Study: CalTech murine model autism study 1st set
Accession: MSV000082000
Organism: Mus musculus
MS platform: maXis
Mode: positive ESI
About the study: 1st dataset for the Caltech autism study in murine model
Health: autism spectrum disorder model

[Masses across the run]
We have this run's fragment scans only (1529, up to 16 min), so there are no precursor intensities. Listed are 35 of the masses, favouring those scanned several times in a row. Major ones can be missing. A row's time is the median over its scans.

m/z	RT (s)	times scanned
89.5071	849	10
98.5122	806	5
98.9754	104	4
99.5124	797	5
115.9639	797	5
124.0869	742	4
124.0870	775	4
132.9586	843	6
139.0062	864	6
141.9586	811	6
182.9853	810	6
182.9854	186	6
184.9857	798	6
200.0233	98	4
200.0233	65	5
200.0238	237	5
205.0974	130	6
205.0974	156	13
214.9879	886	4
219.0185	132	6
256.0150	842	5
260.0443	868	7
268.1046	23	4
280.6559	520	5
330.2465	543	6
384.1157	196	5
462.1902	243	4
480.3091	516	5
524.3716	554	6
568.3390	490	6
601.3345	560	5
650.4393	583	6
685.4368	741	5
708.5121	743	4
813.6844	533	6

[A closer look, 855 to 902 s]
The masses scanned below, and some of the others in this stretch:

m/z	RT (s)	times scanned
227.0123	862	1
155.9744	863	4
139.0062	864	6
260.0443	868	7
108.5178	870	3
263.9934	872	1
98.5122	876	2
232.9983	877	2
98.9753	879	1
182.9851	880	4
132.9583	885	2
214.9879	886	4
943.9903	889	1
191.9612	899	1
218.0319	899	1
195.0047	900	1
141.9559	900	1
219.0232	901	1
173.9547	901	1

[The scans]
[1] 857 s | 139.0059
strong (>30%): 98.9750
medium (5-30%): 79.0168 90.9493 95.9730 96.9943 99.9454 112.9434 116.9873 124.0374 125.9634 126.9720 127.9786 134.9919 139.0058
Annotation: Likely calcium adduct ion: CaC5H7O2+.

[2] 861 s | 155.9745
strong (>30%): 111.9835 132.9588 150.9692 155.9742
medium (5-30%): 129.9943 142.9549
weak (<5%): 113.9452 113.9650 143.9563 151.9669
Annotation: Likely inorganic or metal-containing ion.

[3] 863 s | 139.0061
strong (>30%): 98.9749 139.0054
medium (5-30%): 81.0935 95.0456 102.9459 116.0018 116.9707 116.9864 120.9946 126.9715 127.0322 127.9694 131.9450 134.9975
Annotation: Ion formula probably C3H7O4S+. This scan alone may not settle the call.
Fragment ions: 98.9749: H3O4S+; 120.9946: C3H5O3S+; 139.0054: C3H7O4S+ precursor
Ranked candidates for C3H6O4S [M+H]+: 6% 4-methyl-1,3,2-dioxathiolane 2,2-dioxide, CC1COS(=O)(=O)O1; 6% 1,3,2-dioxathiane 2,2-dioxide, O=S1(=O)OCCCO1; 88% none of these

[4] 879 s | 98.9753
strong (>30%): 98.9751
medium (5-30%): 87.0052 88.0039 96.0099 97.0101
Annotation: Ion formula probably H3O4S+. May be an in-source fragment.

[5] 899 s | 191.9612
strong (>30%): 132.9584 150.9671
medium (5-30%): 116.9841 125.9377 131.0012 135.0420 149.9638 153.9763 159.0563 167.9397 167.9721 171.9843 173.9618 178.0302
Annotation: Ion formula probably C6H4Cl2NO2+. Much of the strong signal is not assigned to this ion.

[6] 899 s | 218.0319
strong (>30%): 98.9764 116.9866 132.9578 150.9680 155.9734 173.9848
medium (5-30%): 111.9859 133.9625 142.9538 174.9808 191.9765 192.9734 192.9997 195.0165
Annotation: Likely inorganic or metal-containing ion. This scan alone may not settle the call.

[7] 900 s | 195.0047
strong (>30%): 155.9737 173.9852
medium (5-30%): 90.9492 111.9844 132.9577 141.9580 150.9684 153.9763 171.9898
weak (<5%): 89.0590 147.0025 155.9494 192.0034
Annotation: Likely inorganic or metal-containing ion.

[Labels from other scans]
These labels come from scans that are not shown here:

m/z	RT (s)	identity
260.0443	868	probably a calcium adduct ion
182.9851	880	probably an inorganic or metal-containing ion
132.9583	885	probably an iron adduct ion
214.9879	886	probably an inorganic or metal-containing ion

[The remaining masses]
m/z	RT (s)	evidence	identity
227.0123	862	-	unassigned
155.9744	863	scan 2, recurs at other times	probably an inorganic or metal-containing ion (perhaps background, or a peak's tail)
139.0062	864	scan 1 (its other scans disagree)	probably a calcium adduct ion
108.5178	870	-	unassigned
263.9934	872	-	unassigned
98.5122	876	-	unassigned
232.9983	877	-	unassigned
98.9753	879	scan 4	tentatively H3O4S+
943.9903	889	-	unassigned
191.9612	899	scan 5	tentatively C6H4Cl2NO2+ (the spectrum may be mixed)
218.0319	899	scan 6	probably an inorganic or metal-containing ion
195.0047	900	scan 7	probably an inorganic or metal-containing ion
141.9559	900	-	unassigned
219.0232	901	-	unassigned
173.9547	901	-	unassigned